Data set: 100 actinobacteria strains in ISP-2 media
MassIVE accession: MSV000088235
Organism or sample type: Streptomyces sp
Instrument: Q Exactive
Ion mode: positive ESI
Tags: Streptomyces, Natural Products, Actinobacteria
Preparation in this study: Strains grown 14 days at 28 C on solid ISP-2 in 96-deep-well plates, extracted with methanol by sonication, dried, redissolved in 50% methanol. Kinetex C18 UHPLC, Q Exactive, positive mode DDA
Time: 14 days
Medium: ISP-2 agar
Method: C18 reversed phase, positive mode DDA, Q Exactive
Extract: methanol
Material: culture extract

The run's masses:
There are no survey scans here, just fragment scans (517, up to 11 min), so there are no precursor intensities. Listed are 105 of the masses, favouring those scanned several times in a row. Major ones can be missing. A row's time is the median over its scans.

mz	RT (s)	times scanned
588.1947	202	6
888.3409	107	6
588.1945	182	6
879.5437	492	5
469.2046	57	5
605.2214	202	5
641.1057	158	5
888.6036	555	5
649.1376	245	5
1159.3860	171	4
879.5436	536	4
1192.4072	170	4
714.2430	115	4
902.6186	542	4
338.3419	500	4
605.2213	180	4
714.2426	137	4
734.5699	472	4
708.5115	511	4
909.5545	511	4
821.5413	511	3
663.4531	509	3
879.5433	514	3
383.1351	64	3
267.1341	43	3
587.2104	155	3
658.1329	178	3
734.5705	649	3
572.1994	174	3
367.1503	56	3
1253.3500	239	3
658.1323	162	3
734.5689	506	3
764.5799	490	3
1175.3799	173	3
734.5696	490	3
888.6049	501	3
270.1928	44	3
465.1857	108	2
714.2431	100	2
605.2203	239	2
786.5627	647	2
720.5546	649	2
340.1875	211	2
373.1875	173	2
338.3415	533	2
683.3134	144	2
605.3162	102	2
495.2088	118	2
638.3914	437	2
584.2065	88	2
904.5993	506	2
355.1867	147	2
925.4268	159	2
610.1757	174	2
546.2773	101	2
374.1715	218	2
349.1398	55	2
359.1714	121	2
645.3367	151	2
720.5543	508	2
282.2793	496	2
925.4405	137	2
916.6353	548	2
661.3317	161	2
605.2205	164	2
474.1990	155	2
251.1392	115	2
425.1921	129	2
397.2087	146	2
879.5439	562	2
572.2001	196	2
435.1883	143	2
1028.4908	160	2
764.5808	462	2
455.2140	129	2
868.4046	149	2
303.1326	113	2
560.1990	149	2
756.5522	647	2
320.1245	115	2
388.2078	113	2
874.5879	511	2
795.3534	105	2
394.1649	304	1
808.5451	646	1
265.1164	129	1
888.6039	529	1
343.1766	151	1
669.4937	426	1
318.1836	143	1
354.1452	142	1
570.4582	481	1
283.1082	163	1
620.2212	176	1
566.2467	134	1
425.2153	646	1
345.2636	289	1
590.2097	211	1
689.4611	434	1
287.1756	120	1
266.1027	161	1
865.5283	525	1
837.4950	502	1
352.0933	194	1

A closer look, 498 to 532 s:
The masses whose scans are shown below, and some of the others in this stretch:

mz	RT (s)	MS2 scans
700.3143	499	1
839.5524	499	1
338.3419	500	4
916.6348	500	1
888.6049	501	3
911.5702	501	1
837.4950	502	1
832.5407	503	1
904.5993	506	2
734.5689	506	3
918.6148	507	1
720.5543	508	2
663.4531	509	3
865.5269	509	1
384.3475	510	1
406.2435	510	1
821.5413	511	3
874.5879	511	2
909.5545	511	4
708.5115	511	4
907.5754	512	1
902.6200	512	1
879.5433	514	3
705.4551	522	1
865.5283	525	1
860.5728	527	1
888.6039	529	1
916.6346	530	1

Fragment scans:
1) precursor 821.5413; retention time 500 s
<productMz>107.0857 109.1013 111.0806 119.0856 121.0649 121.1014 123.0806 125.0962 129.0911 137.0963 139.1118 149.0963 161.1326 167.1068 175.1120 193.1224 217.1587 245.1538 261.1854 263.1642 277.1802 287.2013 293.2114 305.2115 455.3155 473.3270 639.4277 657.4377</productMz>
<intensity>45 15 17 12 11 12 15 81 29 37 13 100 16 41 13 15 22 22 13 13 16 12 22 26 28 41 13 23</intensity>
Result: Composition C46H77O12+; not identified further. Confidence 1.00.
Peaks: 657.4377 = C39H61O8+ (C7H16O4 lost); 473.3270 = C29H45O5+; 455.3155 = C29H43O4+; 305.2115 = C19H29O3+; 293.2114 = C18H29O3+; 287.2013 = C19H27O2+; 277.1802 = C17H25O3+; 263.1642 = C16H23O3+; 261.1854 = C17H25O2+; 245.1538 = C16H21O2+; 217.1587 = C15H21O+; 193.1224 = C12H17O2+; 175.1120 = C12H15O+; 167.1068 = C10H15O2+; 161.1326 = C12H17+; 149.0963 = C10H13O+; 139.1118 = C9H15O+; 137.0963 = C9H13O+; 129.0911 = C7H13O2+; 125.0962 = C8H13O+; 123.0806 = C8H11O+; 121.1014 = C9H13+; 121.0649 = C8H9O+; 119.0856 = C9H11+; 111.0806 = C7H11O+; 109.1013 = C8H13+; 107.0857 = C8H11+

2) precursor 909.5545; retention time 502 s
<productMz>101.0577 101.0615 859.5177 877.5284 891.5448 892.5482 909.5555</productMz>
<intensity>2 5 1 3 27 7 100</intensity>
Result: C47H82NaO15+; most likely C47H82O15 as [M+Na]+. No structure assigned. Another ion of the same compound would help confirm this. Confidence 0.89.
Peaks: 909.5555 = C47H82NaO15+ precursor; 891.5448 = C47H80NaO14+ (H2O lost); 877.5284 = C46H78NaO14+ (CH4O lost)

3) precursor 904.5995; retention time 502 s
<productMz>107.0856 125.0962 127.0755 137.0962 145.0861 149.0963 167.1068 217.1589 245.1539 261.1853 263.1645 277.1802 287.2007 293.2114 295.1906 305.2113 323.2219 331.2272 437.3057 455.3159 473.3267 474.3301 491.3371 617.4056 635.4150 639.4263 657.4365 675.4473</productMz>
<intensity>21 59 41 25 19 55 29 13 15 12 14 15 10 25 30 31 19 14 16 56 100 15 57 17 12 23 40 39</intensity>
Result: C47H86NO15+; most likely C47H82O15 as [M+NH4]+. No structure assigned. Confidence 0.96.
Peaks: 491.3371 = C29H47O6+; 473.3267 = C29H45O5+; 455.3159 = C29H43O4+; 437.3057 = C29H41O3+; 331.2272 = C21H31O3+; 323.2219 = C19H31O4+; 305.2113 = C19H29O3+; 295.1906 = C17H27O4+; 293.2114 = C18H29O3+; 287.2007 = C19H27O2+; 277.1802 = C17H25O3+; 263.1645 = C16H23O3+; 261.1853 = C17H25O2+; 245.1539 = C16H21O2+; 217.1589 = C15H21O+; 167.1068 = C10H15O2+; 149.0963 = C10H13O+; 145.0861 = C7H13O3+; 137.0962 = C9H13O+; 127.0755 = C7H11O2+; 125.0962 = C8H13O+; 107.0856 = C8H11+

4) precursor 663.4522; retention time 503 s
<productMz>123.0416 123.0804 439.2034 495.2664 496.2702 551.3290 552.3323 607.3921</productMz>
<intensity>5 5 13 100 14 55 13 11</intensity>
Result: Level 3: C42H63O4P | [M+H]+ | Tris(2,4-di-tert-butylphenyl)phosphate or isomer | CC(C)(C)c1ccc(OP(=O)(Oc2ccc(C(C)(C)C)cc2C(C)(C)C)Oc2ccc(C(C)(C)C)cc2C(C)(C)C)c(C(C)(C)C)c1.
Peaks: 607.3921 = C38H56O4P+ (C4H8 lost); 551.3290 = C34H48O4P+ (C8H16 lost); 495.2664 = C30H40O4P+ (C12H24 lost); 439.2034 = C26H32O4P+

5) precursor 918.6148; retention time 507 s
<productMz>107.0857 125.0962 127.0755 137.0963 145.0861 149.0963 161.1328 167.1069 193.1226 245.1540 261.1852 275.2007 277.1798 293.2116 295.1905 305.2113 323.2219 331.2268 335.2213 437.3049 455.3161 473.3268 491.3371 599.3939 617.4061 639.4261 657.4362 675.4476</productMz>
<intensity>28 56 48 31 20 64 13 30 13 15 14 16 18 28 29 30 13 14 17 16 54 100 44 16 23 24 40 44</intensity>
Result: By mass alone: 161.1328 C12H17+, 149.0963 C10H13O+, 145.0861 C7H13O3+, 137.0963 C9H13O+, 127.0755 C7H11O2+, 125.0962 C8H13O+, 107.0857 C8H11+.

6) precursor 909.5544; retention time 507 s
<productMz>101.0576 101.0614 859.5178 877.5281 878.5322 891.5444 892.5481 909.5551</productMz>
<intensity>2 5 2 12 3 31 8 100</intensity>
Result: C47H82NaO15+; most likely C47H82O15 as [M+Na]+. No structure assigned. Another ion of the same compound would help confirm this. Confidence 0.89.
Peaks: 909.5551 = C47H82NaO15+ precursor; 891.5444 = C47H80NaO14+ (H2O lost); 877.5281 = C46H78NaO14+ (CH4O lost)

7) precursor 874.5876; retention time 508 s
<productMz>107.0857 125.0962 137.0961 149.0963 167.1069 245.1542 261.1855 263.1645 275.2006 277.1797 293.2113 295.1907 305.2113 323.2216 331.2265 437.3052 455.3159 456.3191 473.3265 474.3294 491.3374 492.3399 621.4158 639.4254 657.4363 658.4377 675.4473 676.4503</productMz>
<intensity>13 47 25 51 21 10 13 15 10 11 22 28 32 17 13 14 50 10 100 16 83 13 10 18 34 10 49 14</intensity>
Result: C46H84NO14+; most likely C46H80O14 as [M+NH4]+. No structure assigned. This scan alone may not settle the call. Confidence 0.81.
Peaks: 491.3374 = C29H47O6+; 473.3265 = C29H45O5+; 455.3159 = C29H43O4+; 437.3052 = C29H41O3+; 331.2265 = C21H31O3+; 323.2216 = C19H31O4+; 305.2113 = C19H29O3+; 295.1907 = C17H27O4+; 293.2113 = C18H29O3+; 277.1797 = C17H25O3+; 275.2006 = C18H27O2+; 263.1645 = C16H23O3+; 261.1855 = C17H25O2+; 245.1542 = C16H21O2+; 167.1069 = C10H15O2+; 149.0963 = C10H13O+; 137.0961 = C9H13O+; 125.0962 = C8H13O+; 107.0857 = C8H11+

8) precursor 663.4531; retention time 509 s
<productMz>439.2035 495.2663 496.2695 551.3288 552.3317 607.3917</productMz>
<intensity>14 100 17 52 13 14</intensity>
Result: Likely Tris(2,4-di-tert-butylphenyl)phosphate, CC(C)(C)c1ccc(OP(=O)(Oc2ccc(C(C)(C)C)cc2C(C)(C)C)Oc2ccc(C(C)(C)C)cc2C(C)(C)C)c(C(C)(C)C)c1 (C42H63O4P, [M+H]+). Confidence 0.83.
Chance of each structure for C42H63O4P [M+H]+: Tris(2,4-di-tert-butylphenyl)phosphate, CC(C)(C)c1ccc(OP(=O)(Oc2ccc(C(C)(C)C)cc2C(C)(C)C)Oc2ccc(C(C)(C)C)cc2C(C)(C)C)c(C(C)(C)C)c1 83%; none of these 17%
Peaks: 607.3917 = C38H56O4P+ (C4H8 lost); 551.3288 = C34H48O4P+ (C8H16 lost); 495.2663 = C30H40O4P+ (C12H24 lost); 439.2035 = C26H32O4P+

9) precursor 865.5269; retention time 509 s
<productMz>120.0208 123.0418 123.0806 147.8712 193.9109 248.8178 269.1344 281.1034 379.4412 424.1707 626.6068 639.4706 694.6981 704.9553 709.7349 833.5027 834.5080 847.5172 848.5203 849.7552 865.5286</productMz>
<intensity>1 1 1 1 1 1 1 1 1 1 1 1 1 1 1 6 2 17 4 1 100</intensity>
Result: C45H78NaO14+; most likely C45H78O14 as [M+Na]+. No structure assigned. Confidence 0.70.
Peaks: 865.5286 = C45H78NaO14+ precursor; 847.5172 = C45H76NaO13+ (H2O lost); 833.5027 = C44H74NaO13+ (CH4O lost); 639.4706 = C33H67O11+; 281.1034 = C14H17O6+; 123.0806 = C8H11O+; 123.0418 = C5H8NaO2+

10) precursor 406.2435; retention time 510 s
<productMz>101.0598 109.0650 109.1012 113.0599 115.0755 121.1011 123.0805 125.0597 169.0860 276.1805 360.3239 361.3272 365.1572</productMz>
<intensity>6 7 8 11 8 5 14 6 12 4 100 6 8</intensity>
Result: Tentative composition C19H36NO8+. This spectrum alone may not be enough to confirm it.

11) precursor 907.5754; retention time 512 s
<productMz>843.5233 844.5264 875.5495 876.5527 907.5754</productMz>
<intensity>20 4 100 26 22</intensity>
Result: Tentative composition C48H84NaO14+. Confidence 0.83.
Peaks: 907.5754 = C48H84NaO14+ precursor; 875.5495 = C47H80NaO13+ (CH4O lost)

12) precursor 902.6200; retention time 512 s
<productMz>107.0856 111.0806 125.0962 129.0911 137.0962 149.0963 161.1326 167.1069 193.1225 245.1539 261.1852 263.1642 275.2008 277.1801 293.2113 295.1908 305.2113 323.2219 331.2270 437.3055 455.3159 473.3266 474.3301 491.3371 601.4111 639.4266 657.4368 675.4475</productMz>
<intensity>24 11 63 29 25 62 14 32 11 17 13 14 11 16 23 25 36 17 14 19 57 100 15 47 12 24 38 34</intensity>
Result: C48H88NO14+; most likely C48H84O14 as [M+NH4]+. No structure assigned. Confidence 0.98.
Peaks: 491.3371 = C29H47O6+; 473.3266 = C29H45O5+; 455.3159 = C29H43O4+; 437.3055 = C29H41O3+; 331.2270 = C21H31O3+; 323.2219 = C19H31O4+; 305.2113 = C19H29O3+; 295.1908 = C17H27O4+; 293.2113 = C18H29O3+; 277.1801 = C17H25O3+; 275.2008 = C18H27O2+; 263.1642 = C16H23O3+; 261.1852 = C17H25O2+; 245.1539 = C16H21O2+; 193.1225 = C12H17O2+; 167.1069 = C10H15O2+; 161.1326 = C12H17+; 149.0963 = C10H13O+; 137.0962 = C9H13O+; 129.0911 = C7H13O2+; 125.0962 = C8H13O+; 111.0806 = C7H11O+; 107.0856 = C8H11+

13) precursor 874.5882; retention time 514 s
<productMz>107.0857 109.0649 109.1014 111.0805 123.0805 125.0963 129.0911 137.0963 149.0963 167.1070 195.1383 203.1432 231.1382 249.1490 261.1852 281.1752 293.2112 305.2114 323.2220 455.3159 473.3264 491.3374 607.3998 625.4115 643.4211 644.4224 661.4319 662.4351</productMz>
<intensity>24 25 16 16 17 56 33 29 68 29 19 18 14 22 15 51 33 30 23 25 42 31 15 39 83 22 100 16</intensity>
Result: C46H84NO14+; most likely C46H80O14 as [M+NH4]+. No structure assigned. Confidence 0.95.
Peaks: 491.3374 = C29H47O6+; 473.3264 = C29H45O5+; 455.3159 = C29H43O4+; 323.2220 = C19H31O4+; 305.2114 = C19H29O3+; 293.2112 = C18H29O3+; 281.1752 = C16H25O4+; 261.1852 = C17H25O2+; 249.1490 = C15H21O3+; 231.1382 = C15H19O2+; 203.1432 = C14H19O+; 195.1383 = C12H19O2+; 167.1070 = C10H15O2+; 149.0963 = C10H13O+; 137.0963 = C9H13O+; 129.0911 = C7H13O2+; 125.0963 = C8H13O+; 123.0805 = C8H11O+; 111.0805 = C7H11O+; 109.1014 = C8H13+; 109.0649 = C7H9O+; 107.0857 = C8H11+

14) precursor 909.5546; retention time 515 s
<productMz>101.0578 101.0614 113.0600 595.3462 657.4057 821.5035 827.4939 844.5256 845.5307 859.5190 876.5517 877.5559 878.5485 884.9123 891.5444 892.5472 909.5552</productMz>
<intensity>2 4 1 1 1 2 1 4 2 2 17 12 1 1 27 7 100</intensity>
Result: Tentative composition C47H82NaO15+. Another ion of the same compound would help confirm this.

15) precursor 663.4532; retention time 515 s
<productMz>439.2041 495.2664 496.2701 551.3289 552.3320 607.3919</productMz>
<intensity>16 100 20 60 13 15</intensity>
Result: Likely Tris(2,4-di-tert-butylphenyl)phosphate, CC(C)(C)c1ccc(OP(=O)(Oc2ccc(C(C)(C)C)cc2C(C)(C)C)Oc2ccc(C(C)(C)C)cc2C(C)(C)C)c(C(C)(C)C)c1 (C42H63O4P, [M+H]+). Confidence 0.83.
Chance of each structure for C42H63O4P [M+H]+: Tris(2,4-di-tert-butylphenyl)phosphate, CC(C)(C)c1ccc(OP(=O)(Oc2ccc(C(C)(C)C)cc2C(C)(C)C)Oc2ccc(C(C)(C)C)cc2C(C)(C)C)c(C(C)(C)C)c1 83%; none of these 17%
Peaks: 607.3919 = C38H56O4P+ (C4H8 lost); 551.3289 = C34H48O4P+ (C8H16 lost); 495.2664 = C30H40O4P+ (C12H24 lost); 439.2041 = C26H32O4P+

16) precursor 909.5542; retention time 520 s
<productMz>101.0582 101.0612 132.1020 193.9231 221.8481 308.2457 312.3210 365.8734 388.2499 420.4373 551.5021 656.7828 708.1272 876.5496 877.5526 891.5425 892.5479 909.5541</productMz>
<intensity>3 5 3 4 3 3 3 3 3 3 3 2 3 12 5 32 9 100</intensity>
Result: Tentative composition C47H82NaO15+. Another ion of the same compound would help confirm this.

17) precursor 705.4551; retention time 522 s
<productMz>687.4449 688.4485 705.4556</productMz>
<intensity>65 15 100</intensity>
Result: Neutral losses: H2O to 687.4449. Ranked ion formulas (unconfirmed): C38H66NaO10+ 0.33; C35H65N2O12+ 0.16.

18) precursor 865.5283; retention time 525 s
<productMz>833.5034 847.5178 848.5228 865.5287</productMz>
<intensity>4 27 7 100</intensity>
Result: C45H78NaO14+; most likely C45H78O14 as [M+Na]+. No structure assigned. Confidence 0.74.
Peaks: 865.5287 = C45H78NaO14+ precursor; 847.5178 = C45H76NaO13+ (H2O lost); 833.5034 = C44H74NaO13+ (CH4O lost)

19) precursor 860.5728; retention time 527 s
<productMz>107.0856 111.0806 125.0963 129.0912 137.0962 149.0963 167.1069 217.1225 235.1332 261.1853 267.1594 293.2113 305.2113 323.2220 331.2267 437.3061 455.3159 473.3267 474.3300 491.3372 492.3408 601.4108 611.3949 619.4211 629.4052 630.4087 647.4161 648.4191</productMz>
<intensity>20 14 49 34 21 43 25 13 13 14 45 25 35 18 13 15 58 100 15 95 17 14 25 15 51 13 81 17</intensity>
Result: Appears at about the same time as scan 18, and the two masses fit one molecule, C45H78O14, as [M+Na]+ there and [M+NH4]+ here. The ion is then C45H82NO14+.
Peaks: 491.3372 = C29H47O6+; 455.3159 = C29H43O4+; 437.3061 = C29H41O3+; 331.2267 = C21H31O3+; 323.2220 = C19H31O4+; 305.2113 = C19H29O3+; 293.2113 = C18H29O3+; 267.1594 = C15H23O4+; 261.1853 = C17H25O2+; 235.1332 = C14H19O3+; 217.1225 = C14H17O2+; 167.1069 = C10H15O2+; 149.0963 = C10H13O+; 137.0962 = C9H13O+; 129.0912 = C7H13O2+; 125.0963 = C8H13O+; 111.0806 = C7H11O+; 107.0856 = C8H11+

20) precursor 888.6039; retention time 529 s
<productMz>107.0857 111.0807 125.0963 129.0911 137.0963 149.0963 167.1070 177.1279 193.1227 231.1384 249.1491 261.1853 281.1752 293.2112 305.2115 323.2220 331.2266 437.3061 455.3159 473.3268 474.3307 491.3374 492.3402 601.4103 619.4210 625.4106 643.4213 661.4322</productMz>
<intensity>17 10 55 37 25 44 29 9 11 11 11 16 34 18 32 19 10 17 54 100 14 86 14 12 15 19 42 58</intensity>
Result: Tentatively CCCC(C(=O)O)C(OC)C(C)C1OC2(CCC(C)(C3OC(CCC)(C4OC(C5OC(O)(CO)C(C)CC5C)CC4C)CC3OC3CCC(OC)C(C)O3)O2)CC(OC)C1C or a related isomer (C47H82O14, [M+NH4]+). Confidence 0.50.
Peaks: 491.3374 = C29H47O6+; 473.3268 = C29H45O5+; 455.3159 = C29H43O4+; 437.3061 = C29H41O3+; 331.2266 = C21H31O3+; 323.2220 = C19H31O4+; 305.2115 = C19H29O3+; 293.2112 = C18H29O3+; 281.1752 = C16H25O4+; 261.1853 = C17H25O2+; 249.1491 = C15H21O3+; 231.1384 = C15H19O2+; 193.1227 = C12H17O2+; 177.1279 = C12H17O+; 167.1070 = C10H15O2+; 149.0963 = C10H13O+; 137.0963 = C9H13O+; 129.0911 = C7H13O2+; 125.0963 = C8H13O+; 111.0807 = C7H11O+; 107.0857 = C8H11+

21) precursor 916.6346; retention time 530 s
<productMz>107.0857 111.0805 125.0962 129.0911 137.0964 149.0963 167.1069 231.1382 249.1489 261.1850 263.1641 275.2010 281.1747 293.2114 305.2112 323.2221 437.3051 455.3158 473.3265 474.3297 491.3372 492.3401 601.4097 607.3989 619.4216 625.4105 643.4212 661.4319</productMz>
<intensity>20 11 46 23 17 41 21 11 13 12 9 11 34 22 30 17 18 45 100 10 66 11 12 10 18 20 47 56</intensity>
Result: C49H90NO14+; most likely C49H86O14 as [M+NH4]+. No structure assigned. Confidence 0.91.
Peaks: 491.3372 = C29H47O6+; 473.3265 = C29H45O5+; 455.3158 = C29H43O4+; 437.3051 = C29H41O3+; 323.2221 = C19H31O4+; 305.2112 = C19H29O3+; 293.2114 = C18H29O3+; 281.1747 = C16H25O4+; 275.2010 = C18H27O2+; 263.1641 = C16H23O3+; 261.1850 = C17H25O2+; 249.1489 = C15H21O3+; 231.1382 = C15H19O2+; 167.1069 = C10H15O2+; 149.0963 = C10H13O+; 137.0964 = C9H13O+; 129.0911 = C7H13O2+; 125.0962 = C8H13O+; 111.0805 = C7H11O+; 107.0857 = C8H11+

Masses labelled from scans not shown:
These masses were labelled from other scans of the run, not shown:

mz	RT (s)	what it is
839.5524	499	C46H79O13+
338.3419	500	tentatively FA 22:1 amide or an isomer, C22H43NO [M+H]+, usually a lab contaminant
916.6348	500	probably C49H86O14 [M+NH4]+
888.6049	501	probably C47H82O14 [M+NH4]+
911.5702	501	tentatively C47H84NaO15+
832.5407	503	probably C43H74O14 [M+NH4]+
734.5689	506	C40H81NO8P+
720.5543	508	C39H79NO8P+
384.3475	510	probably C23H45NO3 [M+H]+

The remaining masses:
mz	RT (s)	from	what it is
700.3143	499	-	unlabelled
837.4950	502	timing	probably [M+Na]+ of the molecule that gives 832.5407 (C43H74O14)
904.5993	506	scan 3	probably C47H82O15 [M+NH4]+
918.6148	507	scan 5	unlabelled
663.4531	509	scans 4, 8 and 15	likely Tris(2,4-di-tert-butylphenyl)phosphate, C42H63O4P [M+H]+, usually a lab contaminant
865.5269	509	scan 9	probably C45H78O14 [M+Na]+
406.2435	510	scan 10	tentatively C19H36NO8+
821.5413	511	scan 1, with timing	probably [M+H-2H2O]+ of the molecule that gives 874.5879 (C46H80O14)
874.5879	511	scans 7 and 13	probably C46H80O14 [M+NH4]+
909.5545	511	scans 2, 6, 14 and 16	probably C47H82O15 [M+Na]+
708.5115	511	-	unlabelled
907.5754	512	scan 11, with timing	probably [M+Na]+ of the molecule that gives 902.6200 (C48H84O14)
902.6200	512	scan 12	probably C48H84O14 [M+NH4]+
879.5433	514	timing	probably [M+Na]+ of the molecule that gives 874.5879 (C46H80O14)
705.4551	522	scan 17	unlabelled
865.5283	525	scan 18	probably C45H78O14 [M+Na]+
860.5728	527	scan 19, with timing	probably [M+NH4]+ of the molecule that gives 865.5283 (C45H78O14)
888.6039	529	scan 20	tentatively CCCC(C(=O)O)C(OC)C(C)C1OC2(CCC(C)(C3OC(CCC)(C4OC(C5OC(O)(CO)C(C)CC5C)CC4C)CC3OC3CCC(OC)C(C)O3)O2)CC(OC)C1C or an isomer, C47H82O14 [M+NH4]+
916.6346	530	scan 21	probably C49H86O14 [M+NH4]+

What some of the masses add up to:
- At 503 s, 2 masses probably come from one molecule, C43H74O14: 832.5407 [M+NH4]+ and 837.4950 [M+Na]+.
- At 511 s, 3 masses probably come from one molecule, C46H80O14: 874.5879 [M+NH4]+, 879.5433 [M+Na]+ and 821.5413 [M+H-2H2O]+.
- At 512 s, 2 masses probably come from one molecule, C48H84O14: 902.6200 [M+NH4]+ and 907.5754 [M+Na]+.
- At 525 s, 2 masses probably come from one molecule, C45H78O14: 865.5283 [M+Na]+ and 860.5728 [M+NH4]+.